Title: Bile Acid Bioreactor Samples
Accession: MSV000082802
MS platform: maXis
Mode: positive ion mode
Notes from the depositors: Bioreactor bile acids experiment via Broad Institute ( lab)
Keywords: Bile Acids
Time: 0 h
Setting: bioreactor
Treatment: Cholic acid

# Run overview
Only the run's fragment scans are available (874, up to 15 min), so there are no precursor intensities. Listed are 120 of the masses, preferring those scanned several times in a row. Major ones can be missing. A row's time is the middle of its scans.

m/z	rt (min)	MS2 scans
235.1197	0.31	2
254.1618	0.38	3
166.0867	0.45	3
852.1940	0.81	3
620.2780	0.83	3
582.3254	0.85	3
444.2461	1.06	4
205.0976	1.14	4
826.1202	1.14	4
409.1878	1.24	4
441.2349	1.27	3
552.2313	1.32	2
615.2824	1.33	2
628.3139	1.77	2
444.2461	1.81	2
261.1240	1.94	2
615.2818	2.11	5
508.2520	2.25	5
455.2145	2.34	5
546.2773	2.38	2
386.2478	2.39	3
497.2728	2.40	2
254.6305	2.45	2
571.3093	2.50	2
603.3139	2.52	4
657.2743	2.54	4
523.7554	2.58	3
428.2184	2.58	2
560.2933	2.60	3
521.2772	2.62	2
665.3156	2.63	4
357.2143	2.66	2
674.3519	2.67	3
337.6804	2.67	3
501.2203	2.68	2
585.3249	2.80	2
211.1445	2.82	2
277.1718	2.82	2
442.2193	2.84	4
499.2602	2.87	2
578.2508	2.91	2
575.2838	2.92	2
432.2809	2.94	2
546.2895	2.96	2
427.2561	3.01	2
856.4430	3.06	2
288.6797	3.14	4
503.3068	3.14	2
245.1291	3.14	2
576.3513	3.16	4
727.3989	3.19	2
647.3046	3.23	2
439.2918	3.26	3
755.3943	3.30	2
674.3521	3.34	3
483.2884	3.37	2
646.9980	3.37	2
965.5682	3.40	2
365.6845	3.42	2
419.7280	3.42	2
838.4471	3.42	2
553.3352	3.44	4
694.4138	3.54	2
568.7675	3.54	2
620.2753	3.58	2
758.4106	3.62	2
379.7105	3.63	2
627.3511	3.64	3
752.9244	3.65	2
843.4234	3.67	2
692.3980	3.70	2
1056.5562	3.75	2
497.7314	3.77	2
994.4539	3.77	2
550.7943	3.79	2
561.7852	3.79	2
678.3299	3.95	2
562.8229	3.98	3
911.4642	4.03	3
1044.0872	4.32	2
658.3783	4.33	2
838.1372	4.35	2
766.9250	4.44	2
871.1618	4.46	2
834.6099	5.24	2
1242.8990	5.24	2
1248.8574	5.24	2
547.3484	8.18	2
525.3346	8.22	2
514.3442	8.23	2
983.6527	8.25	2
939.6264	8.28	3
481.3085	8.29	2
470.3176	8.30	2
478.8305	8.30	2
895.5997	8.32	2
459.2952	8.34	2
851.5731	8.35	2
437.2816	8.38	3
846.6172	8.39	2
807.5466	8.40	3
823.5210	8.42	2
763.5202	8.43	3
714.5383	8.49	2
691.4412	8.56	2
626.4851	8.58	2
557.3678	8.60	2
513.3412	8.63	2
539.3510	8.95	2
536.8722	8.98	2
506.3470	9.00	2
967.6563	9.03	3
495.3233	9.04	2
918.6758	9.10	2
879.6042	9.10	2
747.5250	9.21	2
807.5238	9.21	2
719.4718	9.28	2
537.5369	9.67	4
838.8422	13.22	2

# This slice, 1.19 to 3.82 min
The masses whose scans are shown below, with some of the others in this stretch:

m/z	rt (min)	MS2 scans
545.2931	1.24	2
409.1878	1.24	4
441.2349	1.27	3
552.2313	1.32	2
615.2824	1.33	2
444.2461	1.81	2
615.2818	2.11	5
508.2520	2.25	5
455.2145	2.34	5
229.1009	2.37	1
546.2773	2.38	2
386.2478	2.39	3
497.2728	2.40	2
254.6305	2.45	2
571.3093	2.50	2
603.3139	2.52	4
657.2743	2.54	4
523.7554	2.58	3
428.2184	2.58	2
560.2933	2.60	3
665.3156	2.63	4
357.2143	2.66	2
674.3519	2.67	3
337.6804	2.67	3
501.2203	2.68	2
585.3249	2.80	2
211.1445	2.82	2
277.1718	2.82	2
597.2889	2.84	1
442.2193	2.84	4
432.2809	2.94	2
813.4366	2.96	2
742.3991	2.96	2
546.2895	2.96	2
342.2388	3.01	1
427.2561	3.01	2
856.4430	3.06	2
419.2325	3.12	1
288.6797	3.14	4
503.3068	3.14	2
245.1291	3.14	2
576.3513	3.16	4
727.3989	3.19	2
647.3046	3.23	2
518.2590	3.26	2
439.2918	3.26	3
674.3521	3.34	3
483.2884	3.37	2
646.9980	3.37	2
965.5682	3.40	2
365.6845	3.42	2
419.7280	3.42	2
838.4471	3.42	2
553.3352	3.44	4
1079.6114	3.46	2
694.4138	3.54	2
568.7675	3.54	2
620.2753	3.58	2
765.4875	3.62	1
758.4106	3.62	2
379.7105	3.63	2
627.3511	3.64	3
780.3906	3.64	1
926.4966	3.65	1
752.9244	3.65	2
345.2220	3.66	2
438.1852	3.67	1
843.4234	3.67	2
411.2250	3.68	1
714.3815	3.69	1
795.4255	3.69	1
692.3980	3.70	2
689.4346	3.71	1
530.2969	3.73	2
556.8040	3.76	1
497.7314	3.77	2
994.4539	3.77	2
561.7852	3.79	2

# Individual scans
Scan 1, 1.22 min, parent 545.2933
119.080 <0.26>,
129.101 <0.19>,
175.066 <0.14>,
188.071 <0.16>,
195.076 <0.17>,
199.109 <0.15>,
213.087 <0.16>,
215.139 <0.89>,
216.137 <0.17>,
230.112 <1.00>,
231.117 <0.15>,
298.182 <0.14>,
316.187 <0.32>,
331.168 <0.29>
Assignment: Ion C23H41N6O9+, likely [M+H]+ of C23H40N6O9; structure open. Estimated probability 0.94. Class: Carboxylic acids and derivatives.
Fragment ions: 331.168 C11H27N2O9+; 298.182 C19H24NO2+; 230.112 C9H16N3O4+; 216.137 C14H18NO+; 215.139 C10H19N2O3+; 199.109 C9H15N2O3+; 195.076 C9H11N2O3+; 188.071 C11H10NO2+; 129.101 C6H13N2O+
Candidates for C23H40N6O9 [M+H]+, with the chance of each: CC(C)C(NC(=O)C1CCCN1C(=O)C(NC(=O)C(CCC(N)=O)NC(=O)C(N)C(C)O)C(C)O)C(=O)O (in silico): 0.22; other: 0.78

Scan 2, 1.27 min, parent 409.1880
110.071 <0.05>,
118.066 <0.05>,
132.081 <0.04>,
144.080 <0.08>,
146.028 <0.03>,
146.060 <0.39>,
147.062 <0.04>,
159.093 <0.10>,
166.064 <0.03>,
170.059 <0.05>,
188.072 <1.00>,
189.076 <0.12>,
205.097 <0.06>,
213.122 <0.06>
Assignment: The ion is C22H25N4O4+. Estimated probability 0.99. Class: Indoles and derivatives.
Fragment ions: 213.122 C10H17N2O3+ (C12H8N2O lost); 205.097 C11H13N2O2+; 188.072 C11H10NO2+; 159.093 C10H11N2+; 146.060 C9H8NO+; 144.080 C10H10N+; 132.081 C9H10N+; 118.066 C8H8N+; 110.071 C5H8N3+

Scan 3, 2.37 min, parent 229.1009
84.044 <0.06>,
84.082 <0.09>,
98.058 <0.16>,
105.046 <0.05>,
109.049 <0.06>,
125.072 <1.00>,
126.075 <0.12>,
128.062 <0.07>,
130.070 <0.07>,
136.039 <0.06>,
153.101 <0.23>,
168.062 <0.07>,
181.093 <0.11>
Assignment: Ion C10H17N2O2S+, likely [M+H]+ of C10H16N2O2S; structure open. Estimated probability 0.93.
Fragment ions: 153.101 C8H13N2O+ (C2H4OS lost); 136.039 C7H6NO2+; 130.070 C6H12NS+ (C4H5NO2 lost); 125.072 C6H9N2O+ (C4H8OS lost); 105.046 C6H5N2+; 84.082 C5H10N+ (C5H7NO2S lost); 84.044 C4H6NO+ (C6H11NOS lost)
Candidates for C10H16N2O2S [M+H]+, with the chance of each: cyclo(methionylpropyl), CSCCC1NC(=O)C2CCCN2C1=O: 0.41; other: 0.59

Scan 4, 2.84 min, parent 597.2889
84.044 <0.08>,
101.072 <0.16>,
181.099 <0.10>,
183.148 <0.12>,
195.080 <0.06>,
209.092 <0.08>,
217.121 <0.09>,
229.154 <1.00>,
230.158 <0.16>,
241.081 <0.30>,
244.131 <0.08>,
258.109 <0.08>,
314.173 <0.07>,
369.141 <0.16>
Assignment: Ion C26H41N6O10+, likely [M+H]+ of C26H40N6O10; structure open. Estimated probability 0.91.
Fragment ions: 258.109 C10H16N3O5+; 229.154 C11H21N2O3+; 209.092 C10H13N2O3+; 195.080 C14H11O+; 183.148 C10H19N2O+; 101.072 C4H9N2O+; 84.044 C4H6NO+
Candidates for C26H40N6O10 [M+H]+, with the chance of each: CCC(C)C(NC(=O)C1CCCN1C(=O)C(CCC(N)=O)NC(=O)C(CCC(=O)O)NC(=O)C1CCC(=O)N1)C(=O)O (in silico): 0.11; CC(C)CC(NC(=O)C1CCCN1C(=O)C(CCC(N)=O)NC(=O)C(CCC(=O)O)NC(=O)C1CCC(=O)N1)C(=O)O (in silico): 0.03; other: 0.86

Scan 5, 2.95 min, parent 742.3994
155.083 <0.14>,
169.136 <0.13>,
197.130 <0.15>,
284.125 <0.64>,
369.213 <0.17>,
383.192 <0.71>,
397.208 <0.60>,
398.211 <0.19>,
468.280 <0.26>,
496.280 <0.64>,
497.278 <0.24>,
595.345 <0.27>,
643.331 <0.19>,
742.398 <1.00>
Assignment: Tentatively CCC(C)C(NC(=O)C(CCC(=O)O)NC(=O)CNC(=O)C1CCCN1C(=O)C(N)C(C)C)C(=O)NC(C(=O)NC(CCC(=O)O)C(=O)O)C(C)C or a related isomer (C33H55N7O12, [M+H]+). Estimated probability 0.62.
Fragment ions: 742.398 C33H56N7O12+ precursor; 643.331 C28H47N6O11+ (C5H9NO lost); 155.083 C7H11N2O2+

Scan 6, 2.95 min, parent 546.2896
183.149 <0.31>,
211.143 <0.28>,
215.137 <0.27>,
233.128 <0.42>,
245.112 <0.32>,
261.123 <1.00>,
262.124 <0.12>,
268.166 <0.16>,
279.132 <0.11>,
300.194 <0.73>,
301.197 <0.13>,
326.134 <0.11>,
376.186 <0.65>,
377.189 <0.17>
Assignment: Tentatively CC(N)C(=O)NC(C(=O)N1CCCC1C(=O)NC(Cc1ccc(O)cc1)C(=O)N1CCCC1C(=O)O)C(C)C or a related isomer (C27H39N5O7, [M+H]+). Estimated probability 0.52. Class: Polypeptides. This scan alone may not settle the call.
Fragment ions: 326.134 C14H20N3O6+; 268.166 C13H22N3O3+; 261.123 C14H17N2O3+; 245.112 C10H17N2O5+; 233.128 C13H17N2O2+; 211.143 C11H19N2O2+; 183.149 C10H19N2O+

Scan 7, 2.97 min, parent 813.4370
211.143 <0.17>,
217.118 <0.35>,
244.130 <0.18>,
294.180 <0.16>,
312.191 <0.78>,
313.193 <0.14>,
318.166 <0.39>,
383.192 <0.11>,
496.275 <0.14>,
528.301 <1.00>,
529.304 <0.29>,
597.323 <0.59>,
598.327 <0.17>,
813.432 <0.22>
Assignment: Ion C36H61N8O13+, likely [M+H]+ of C36H60N8O13; structure open. Estimated probability 0.81.

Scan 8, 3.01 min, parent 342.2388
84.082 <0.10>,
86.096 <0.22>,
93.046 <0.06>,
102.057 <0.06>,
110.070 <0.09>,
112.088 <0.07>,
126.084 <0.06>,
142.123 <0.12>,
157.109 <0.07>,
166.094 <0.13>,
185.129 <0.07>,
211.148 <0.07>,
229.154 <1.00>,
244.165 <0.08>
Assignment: Ion C17H32N3O4+, likely [M+H]+ of C17H31N3O4; structure open. Estimated probability 0.91.
Fragment ions: 244.165 C11H22N3O3+ (C6H10O lost); 229.154 C11H21N2O3+ (C6H11NO lost); 211.148 C16H19+; 185.129 C9H17N2O2+ (C8H15NO2 lost); 142.123 C8H16NO+; 110.070 C5H8N3+; 93.046 C5H5N2+; 86.096 C5H12N+; 84.082 C5H10N+
Candidates for C17H31N3O4 [M+H]+, with the chance of each: diprotin A, CCC(C)C(N)C(=O)N1CCCC1C(=O)NC(C(=O)O)C(C)CC: 0.14; other: 0.86

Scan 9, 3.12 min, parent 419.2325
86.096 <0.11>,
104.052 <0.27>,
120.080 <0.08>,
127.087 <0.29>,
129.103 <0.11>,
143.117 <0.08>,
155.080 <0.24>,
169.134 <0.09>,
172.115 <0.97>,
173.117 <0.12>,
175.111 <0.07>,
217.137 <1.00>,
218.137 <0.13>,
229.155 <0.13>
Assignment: Ion C18H35N4O5S+, likely [M+H]+ of C18H34N4O5S; structure open. Estimated probability 0.95.
Fragment ions: 229.155 C11H21N2O3+ (C7H14N2O2S lost); 218.137 C10H20NO4+; 217.137 C10H21N2OS+; 175.111 C12H15O+; 172.115 C9H18NS+; 169.134 C9H17N2O+; 155.080 C7H11N2O2+; 143.117 C7H15N2O+; 129.103 C6H13N2O+; 127.087 C6H11N2O+; 120.080 C8H10N+; 104.052 C4H10NS+; 86.096 C5H12N+
Candidates for C18H34N4O5S [M+H]+, with the chance of each: CSCCC(N)C(=O)NC(CC(C)C)C(=O)NCC(=O)NC(C(=O)O)C(C)C (in silico): 0.07; CCC(C)C(NC(=O)C(N)CCSC)C(=O)NCC(=O)NC(C(=O)O)C(C)C (in silico): 0.04; other: 0.89

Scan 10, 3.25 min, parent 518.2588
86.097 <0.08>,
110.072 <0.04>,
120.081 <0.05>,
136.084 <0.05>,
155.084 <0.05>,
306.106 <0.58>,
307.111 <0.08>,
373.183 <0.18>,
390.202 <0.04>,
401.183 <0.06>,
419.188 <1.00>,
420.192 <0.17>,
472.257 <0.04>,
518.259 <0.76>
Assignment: Ion C23H37N5NaO7+, likely [M+Na]+ of C23H37N5O7; structure open. Estimated probability 0.95.
Fragment ions: 518.259 C23H37N5NaO7+ precursor; 472.257 C22H35N5NaO5+ (CH2O2 lost); 120.081 C8H10N+; 110.072 C5H8N3+; 86.097 C5H12N+

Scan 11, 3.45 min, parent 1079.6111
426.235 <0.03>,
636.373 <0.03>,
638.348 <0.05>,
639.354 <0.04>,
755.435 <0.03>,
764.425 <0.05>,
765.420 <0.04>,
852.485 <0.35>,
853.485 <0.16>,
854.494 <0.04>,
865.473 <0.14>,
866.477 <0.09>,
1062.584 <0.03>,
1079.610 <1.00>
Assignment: Ion C49H83N12O15+, likely [M+H]+ of C49H82N12O15; structure open. Estimated probability 0.91.
Fragment ions: 1079.610 C49H83N12O15+ precursor; 1062.584 C49H80N11O15+ (NH3 lost)
Candidates for C49H82N12O15 [M+H]+, with the chance of each: CCC(C)C(NC(=O)C(N)CC(N)=O)C(=O)N1CCCC1C(=O)N1CCCC1C(=O)NC(CC(C)C)C(=O)NC(C(=O)NC(CCC(N)=O)C(=O)NC(C(=O)N1CCCC1C(=O)NC(C(=O)O)C(C)C)C(C)O)C(C)O: 0.34; CC(C)CC(NC(=O)C1CCCN1C(=O)C1CCCN1C(=O)C(CC(C)C)NC(=O)C(N)CC(N)=O)C(=O)NC(C(=O)NC(CCC(N)=O)C(=O)NC(C(=O)N1CCCC1C(=O)NC(C(=O)O)C(C)C)C(C)O)C(C)O (in silico): 0.03; other: 0.63

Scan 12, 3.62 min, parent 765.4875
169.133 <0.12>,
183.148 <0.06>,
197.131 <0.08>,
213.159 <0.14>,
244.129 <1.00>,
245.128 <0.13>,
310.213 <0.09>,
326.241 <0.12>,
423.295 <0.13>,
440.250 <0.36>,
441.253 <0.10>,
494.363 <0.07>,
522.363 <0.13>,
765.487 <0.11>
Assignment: Ion C37H65N8O9+, likely [M+H]+ of C37H64N8O9; structure open. Estimated probability 0.91.
Fragment ions: 765.487 C37H65N8O9+ precursor; 183.148 C10H19N2O+; 169.133 C9H17N2O+

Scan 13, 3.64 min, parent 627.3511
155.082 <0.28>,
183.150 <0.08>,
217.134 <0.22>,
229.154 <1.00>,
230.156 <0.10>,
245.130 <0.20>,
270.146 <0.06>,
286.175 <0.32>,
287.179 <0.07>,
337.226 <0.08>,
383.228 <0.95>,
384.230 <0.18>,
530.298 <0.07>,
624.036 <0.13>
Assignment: Tentatively Isoleucine, L-prolyl-phenylalanyl-prolylglycyl-prolyl-, CCC(C)C(NC(=O)C1CCCN1C(=O)CNC(=O)C1CCCN1C(=O)C(Cc1ccccc1)NC(=O)C1CCCN1)C(=O)O or a related isomer (C32H46N6O7, [M+H]+). Estimated probability 0.66. Class: Polypeptides. This scan alone may not settle the call.
Fragment ions: 530.298 C27H40N5O6+ (C5H7NO lost); 229.154 C11H21N2O3+; 217.134 C13H17N2O+; 183.150 C10H19N2O+; 155.082 C7H11N2O2+

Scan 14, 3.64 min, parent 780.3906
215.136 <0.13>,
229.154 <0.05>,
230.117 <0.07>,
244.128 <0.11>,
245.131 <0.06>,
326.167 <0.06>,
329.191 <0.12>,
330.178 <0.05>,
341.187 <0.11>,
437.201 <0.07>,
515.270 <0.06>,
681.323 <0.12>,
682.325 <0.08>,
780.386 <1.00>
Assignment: Ion C37H55N7NaO10+, likely [M+Na]+ of C37H55N7O10; structure open. Another ion of the same compound would help confirm this. Estimated probability 0.80.
Fragment ions: 780.386 C37H55N7NaO10+ precursor; 215.136 C8H20N2NaO3+

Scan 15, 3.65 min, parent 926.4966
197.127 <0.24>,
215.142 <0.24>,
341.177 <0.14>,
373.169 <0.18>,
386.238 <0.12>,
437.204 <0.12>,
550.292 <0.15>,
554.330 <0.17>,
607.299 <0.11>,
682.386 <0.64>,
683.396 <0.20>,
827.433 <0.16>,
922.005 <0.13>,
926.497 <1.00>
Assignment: Ion C45H68N9O12+, likely [M+H]+ of C45H67N9O12; structure open. This scan alone may not settle the call. Estimated probability 0.74.
Fragment ions: 926.497 C45H68N9O12+ precursor; 827.433 C40H59N8O11+ (C5H9NO lost); 215.142 C15H19O+

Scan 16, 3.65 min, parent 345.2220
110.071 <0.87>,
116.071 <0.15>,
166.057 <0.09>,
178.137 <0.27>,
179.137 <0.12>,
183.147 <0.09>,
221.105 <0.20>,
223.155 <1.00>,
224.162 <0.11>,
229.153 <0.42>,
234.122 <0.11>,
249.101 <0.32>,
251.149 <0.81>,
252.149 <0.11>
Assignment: Likely magnesium adduct ion: MgC13H34N2O5Na+. Estimated probability 0.51.

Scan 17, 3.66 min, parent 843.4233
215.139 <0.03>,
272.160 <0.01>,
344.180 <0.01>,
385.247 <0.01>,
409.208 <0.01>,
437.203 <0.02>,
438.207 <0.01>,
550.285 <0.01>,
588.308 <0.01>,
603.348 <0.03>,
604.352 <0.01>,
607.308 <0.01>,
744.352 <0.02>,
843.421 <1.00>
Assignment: Ion C38H60N8NaO12+, likely [M+Na]+ of C38H60N8O12; structure open. Another ion of the same compound would help confirm this. Estimated probability 0.86.

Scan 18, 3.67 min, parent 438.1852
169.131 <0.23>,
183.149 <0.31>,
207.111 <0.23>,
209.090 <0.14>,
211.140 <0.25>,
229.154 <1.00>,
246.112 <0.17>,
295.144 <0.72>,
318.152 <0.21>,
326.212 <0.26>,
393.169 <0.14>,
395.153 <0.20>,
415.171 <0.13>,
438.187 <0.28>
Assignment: Formula: undetermined. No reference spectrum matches.

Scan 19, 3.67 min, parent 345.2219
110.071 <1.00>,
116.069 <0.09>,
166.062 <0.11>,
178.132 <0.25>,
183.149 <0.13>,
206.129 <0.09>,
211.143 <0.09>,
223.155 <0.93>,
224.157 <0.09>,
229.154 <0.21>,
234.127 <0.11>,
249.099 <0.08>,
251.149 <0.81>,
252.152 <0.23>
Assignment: Likely magnesium adduct ion: MgC13H34N2O5Na+. Estimated probability 0.51.

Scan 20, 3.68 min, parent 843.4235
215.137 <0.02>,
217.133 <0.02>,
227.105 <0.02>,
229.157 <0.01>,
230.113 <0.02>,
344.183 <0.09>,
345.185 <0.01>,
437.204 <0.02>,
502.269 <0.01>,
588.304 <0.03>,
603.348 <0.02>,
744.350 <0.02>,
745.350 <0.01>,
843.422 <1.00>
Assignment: Ion C38H60N8NaO12+, likely [M+Na]+ of C38H60N8O12; structure open. Another ion of the same compound would help confirm this. Estimated probability 0.87.

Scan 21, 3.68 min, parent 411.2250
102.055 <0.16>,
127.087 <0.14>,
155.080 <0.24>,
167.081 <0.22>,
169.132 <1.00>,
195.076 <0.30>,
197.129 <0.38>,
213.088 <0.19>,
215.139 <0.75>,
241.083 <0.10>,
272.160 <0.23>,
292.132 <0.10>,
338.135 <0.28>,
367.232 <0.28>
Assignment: By mass alone: 102.055 C4H8NO2+. Formula: undetermined. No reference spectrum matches.

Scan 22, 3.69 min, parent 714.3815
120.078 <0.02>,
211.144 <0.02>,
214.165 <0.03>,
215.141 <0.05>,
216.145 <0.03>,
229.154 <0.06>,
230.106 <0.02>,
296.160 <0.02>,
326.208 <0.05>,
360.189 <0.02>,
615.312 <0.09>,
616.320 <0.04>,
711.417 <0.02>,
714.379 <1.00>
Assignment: Formula: undetermined. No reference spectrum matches.

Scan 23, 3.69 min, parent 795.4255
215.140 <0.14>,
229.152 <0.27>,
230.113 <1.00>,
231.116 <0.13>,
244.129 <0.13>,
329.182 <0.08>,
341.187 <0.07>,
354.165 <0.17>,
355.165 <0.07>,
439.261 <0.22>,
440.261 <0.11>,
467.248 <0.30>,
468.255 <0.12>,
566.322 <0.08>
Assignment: Ion C36H59N8O12+, likely [M+H]+ of C36H58N8O12; structure open. Estimated probability 0.73.
Fragment ions: 215.140 C10H19N2O3+
Candidates for C36H58N8O12 [M+H]+, with the chance of each: CCC(C)C(NC(=O)C(CCC(=O)O)NC(=O)C(CC(C)C)NC(=O)C1CCC(=O)N1)C(=O)NC(C(=O)N1CCCC1C(=O)NC(CC(N)=O)C(=O)O)C(C)C (in silico): 0.08; CCC(C)C(NC(=O)C1CCC(=O)N1)C(=O)NC(CCC(=O)O)C(=O)NC(C(=O)NC(C(=O)N1CCCC1C(=O)NC(CC(N)=O)C(=O)O)C(C)C)C(C)CC (in silico): 0.03; other: 0.89

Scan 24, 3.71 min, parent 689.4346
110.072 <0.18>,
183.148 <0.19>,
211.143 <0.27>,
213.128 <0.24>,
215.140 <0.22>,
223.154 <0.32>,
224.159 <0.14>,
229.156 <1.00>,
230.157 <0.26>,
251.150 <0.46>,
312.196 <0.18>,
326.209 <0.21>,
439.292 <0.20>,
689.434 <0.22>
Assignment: Tentatively CC(C)CC(N)C(=O)NC(Cc1cnc[nH]1)C(=O)NC(CC(C)C)C(=O)N1CCCC1C(=O)NC(CC(C)C)C(=O)N1CCCC1C(=O)O or a related isomer (C34H56N8O7, [M+H]+). Estimated probability 0.51.
Fragment ions: 689.434 C34H57N8O7+ precursor; 229.156 C11H21N2O3+; 215.140 C10H19N2O3+; 213.128 C15H17O+; 183.148 C10H19N2O+; 110.072 C5H8N3+

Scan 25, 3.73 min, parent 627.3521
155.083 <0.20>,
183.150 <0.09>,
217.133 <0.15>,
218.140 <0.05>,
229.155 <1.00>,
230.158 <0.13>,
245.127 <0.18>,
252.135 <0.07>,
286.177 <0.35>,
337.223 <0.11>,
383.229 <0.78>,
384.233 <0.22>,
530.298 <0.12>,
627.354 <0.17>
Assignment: Tentatively Isoleucine, L-prolyl-phenylalanyl-prolylglycyl-prolyl-, CCC(C)C(NC(=O)C1CCCN1C(=O)CNC(=O)C1CCCN1C(=O)C(Cc1ccccc1)NC(=O)C1CCCN1)C(=O)O or a related isomer (C32H46N6O7, [M+H]+). Estimated probability 0.70. Class: Polypeptides.
Fragment ions: 627.354 C32H47N6O7+ precursor; 530.298 C27H40N5O6+ (C5H7NO lost); 252.135 C12H18N3O3+; 229.155 C11H21N2O3+; 217.133 C13H17N2O+; 183.150 C10H19N2O+

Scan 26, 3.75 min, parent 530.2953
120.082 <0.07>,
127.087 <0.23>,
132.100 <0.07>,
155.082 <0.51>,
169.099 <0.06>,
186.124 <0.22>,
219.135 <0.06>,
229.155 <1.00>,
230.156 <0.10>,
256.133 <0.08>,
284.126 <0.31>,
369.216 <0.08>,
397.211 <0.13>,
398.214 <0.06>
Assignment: Tentatively CCC(C)C(NC(=O)C1CCCN1C(=O)C(Cc1ccccc1)NC(=O)C1CCCN1C(=O)CN)C(=O)O or a related isomer (C27H39N5O6, [M+H]+). Estimated probability 0.51.
Fragment ions: 256.133 C16H18NO2+; 229.155 C11H21N2O3+; 219.135 C9H19N2O4+; 186.124 C8H16N3O2+; 169.099 C8H13N2O2+; 155.082 C7H11N2O2+; 127.087 C6H11N2O+; 120.082 C8H10N+
Candidates for C27H39N5O6 [M+H]+, with the chance of each: CCC(C)C(NC(=O)C1CCCN1C(=O)C(Cc1ccccc1)NC(=O)C1CCCN1C(=O)CN)C(=O)O: 0.29; CC(C)CC(NC(=O)C1CCCN1C(=O)C(Cc1ccccc1)NC(=O)C1CCCN1C(=O)CN)C(=O)O: 0.17; other: 0.54

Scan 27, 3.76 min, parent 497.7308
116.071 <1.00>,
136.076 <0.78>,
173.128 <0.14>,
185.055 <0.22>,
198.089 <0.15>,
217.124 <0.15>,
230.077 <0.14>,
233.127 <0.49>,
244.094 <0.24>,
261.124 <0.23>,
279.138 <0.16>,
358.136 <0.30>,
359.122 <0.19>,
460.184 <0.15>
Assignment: By mass alone: 116.071 C5H10NO2+. Formula: undetermined. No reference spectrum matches.

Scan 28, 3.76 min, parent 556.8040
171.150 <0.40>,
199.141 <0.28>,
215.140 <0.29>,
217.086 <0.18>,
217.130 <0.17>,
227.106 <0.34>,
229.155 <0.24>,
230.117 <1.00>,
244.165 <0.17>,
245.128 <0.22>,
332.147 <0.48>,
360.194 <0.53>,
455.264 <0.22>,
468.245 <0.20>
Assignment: Formula: undetermined. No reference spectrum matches.

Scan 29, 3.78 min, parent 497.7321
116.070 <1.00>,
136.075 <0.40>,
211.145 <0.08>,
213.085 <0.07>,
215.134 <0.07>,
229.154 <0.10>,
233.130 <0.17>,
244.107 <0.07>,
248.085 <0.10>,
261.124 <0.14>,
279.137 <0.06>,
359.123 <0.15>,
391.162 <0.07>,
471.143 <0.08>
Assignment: By mass alone: 116.070 C5H10NO2+. Formula: undetermined. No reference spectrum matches.

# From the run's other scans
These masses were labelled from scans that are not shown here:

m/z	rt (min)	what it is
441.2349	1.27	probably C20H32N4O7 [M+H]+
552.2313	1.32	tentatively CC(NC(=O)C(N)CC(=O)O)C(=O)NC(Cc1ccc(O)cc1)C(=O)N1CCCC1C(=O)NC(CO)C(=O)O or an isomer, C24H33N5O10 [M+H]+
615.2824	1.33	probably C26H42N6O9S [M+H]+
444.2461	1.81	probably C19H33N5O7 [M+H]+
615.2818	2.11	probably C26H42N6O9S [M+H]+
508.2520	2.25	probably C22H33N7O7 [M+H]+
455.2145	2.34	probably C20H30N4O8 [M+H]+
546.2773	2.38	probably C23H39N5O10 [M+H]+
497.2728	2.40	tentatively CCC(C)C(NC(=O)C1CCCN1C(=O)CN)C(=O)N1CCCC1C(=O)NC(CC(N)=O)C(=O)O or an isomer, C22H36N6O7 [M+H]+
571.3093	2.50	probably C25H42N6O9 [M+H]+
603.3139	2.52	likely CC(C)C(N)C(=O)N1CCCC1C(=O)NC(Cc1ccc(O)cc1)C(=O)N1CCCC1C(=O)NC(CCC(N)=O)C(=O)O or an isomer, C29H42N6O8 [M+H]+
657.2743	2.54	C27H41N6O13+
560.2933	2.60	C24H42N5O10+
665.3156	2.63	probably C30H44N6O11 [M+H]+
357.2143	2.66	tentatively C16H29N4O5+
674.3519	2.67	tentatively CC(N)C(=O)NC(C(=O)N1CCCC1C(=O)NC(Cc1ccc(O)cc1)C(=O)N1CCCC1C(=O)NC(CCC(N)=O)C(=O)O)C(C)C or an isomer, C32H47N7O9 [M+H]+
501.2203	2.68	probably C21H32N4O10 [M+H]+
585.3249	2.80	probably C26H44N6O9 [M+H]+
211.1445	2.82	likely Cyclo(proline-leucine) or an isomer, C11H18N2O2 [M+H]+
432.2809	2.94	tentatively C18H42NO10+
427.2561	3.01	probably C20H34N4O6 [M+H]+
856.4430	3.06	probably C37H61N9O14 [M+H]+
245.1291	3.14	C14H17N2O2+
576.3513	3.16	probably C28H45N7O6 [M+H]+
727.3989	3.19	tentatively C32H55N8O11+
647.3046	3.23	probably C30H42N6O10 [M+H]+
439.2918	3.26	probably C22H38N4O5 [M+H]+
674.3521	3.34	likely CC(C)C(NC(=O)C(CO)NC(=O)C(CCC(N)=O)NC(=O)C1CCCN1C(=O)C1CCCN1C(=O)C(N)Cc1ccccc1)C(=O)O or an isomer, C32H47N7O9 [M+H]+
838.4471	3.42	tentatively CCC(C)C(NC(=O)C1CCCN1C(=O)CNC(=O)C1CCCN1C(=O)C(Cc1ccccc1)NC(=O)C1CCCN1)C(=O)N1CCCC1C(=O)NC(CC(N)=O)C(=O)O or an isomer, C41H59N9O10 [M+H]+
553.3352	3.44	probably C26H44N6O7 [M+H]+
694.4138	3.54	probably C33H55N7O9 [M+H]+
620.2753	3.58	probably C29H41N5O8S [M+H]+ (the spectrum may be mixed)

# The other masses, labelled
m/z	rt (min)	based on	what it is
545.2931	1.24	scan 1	probably C23H40N6O9 [M+H]+
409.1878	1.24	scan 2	C22H25N4O4+
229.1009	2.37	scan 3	probably C10H16N2O2S [M+H]+
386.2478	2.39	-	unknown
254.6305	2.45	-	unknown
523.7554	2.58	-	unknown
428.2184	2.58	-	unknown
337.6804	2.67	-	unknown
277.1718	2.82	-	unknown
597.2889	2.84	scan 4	probably C26H40N6O10 [M+H]+
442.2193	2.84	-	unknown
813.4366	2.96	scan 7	probably C36H60N8O13 [M+H]+
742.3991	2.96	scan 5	tentatively CCC(C)C(NC(=O)C(CCC(=O)O)NC(=O)CNC(=O)C1CCCN1C(=O)C(N)C(C)C)C(=O)NC(C(=O)NC(CCC(=O)O)C(=O)O)C(C)C or an isomer, C33H55N7O12 [M+H]+
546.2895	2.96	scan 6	tentatively CC(N)C(=O)NC(C(=O)N1CCCC1C(=O)NC(Cc1ccc(O)cc1)C(=O)N1CCCC1C(=O)O)C(C)C or an isomer, C27H39N5O7 [M+H]+
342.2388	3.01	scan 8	probably C17H31N3O4 [M+H]+
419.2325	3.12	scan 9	probably C18H34N4O5S [M+H]+
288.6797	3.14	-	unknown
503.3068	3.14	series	likely a PEG-type polymer or detergent, in a series 44.026 Da apart in neutral mass
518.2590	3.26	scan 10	probably C23H37N5O7 [M+Na]+
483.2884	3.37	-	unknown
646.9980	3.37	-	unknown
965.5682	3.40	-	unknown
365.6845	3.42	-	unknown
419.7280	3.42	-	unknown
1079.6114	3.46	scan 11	probably C49H82N12O15 [M+H]+
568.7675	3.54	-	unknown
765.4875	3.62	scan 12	probably C37H64N8O9 [M+H]+
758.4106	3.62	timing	probably [M+H]+ of the molecule that gives 780.3906 (C37H55N7O10)
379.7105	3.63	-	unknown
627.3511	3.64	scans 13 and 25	tentatively Isoleucine, L-prolyl-phenylalanyl-prolylglycyl-prolyl- or an isomer, C32H46N6O7 [M+H]+
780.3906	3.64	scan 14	probably C37H55N7O10 [M+Na]+
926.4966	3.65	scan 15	probably C45H67N9O12 [M+H]+
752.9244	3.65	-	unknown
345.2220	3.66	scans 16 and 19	probably a magnesium adduct ion
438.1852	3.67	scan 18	unknown
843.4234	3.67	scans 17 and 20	probably C38H60N8O12 [M+Na]+
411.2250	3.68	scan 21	unknown
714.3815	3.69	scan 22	unknown
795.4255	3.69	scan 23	probably C36H58N8O12 [M+H]+
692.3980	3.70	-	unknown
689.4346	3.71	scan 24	tentatively CC(C)CC(N)C(=O)NC(Cc1cnc[nH]1)C(=O)NC(CC(C)C)C(=O)N1CCCC1C(=O)NC(CC(C)C)C(=O)N1CCCC1C(=O)O or an isomer, C34H56N8O7 [M+H]+
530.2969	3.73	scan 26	tentatively CCC(C)C(NC(=O)C1CCCN1C(=O)C(Cc1ccccc1)NC(=O)C1CCCN1C(=O)CN)C(=O)O or an isomer, C27H39N5O6 [M+H]+
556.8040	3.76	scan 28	unknown
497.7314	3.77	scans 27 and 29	unknown
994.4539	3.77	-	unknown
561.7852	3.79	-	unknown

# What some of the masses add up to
- At 3.64 min, 2 masses probably come from one molecule, C37H55N7O10: 780.3906 [M+Na]+ and 758.4106 [M+H]+.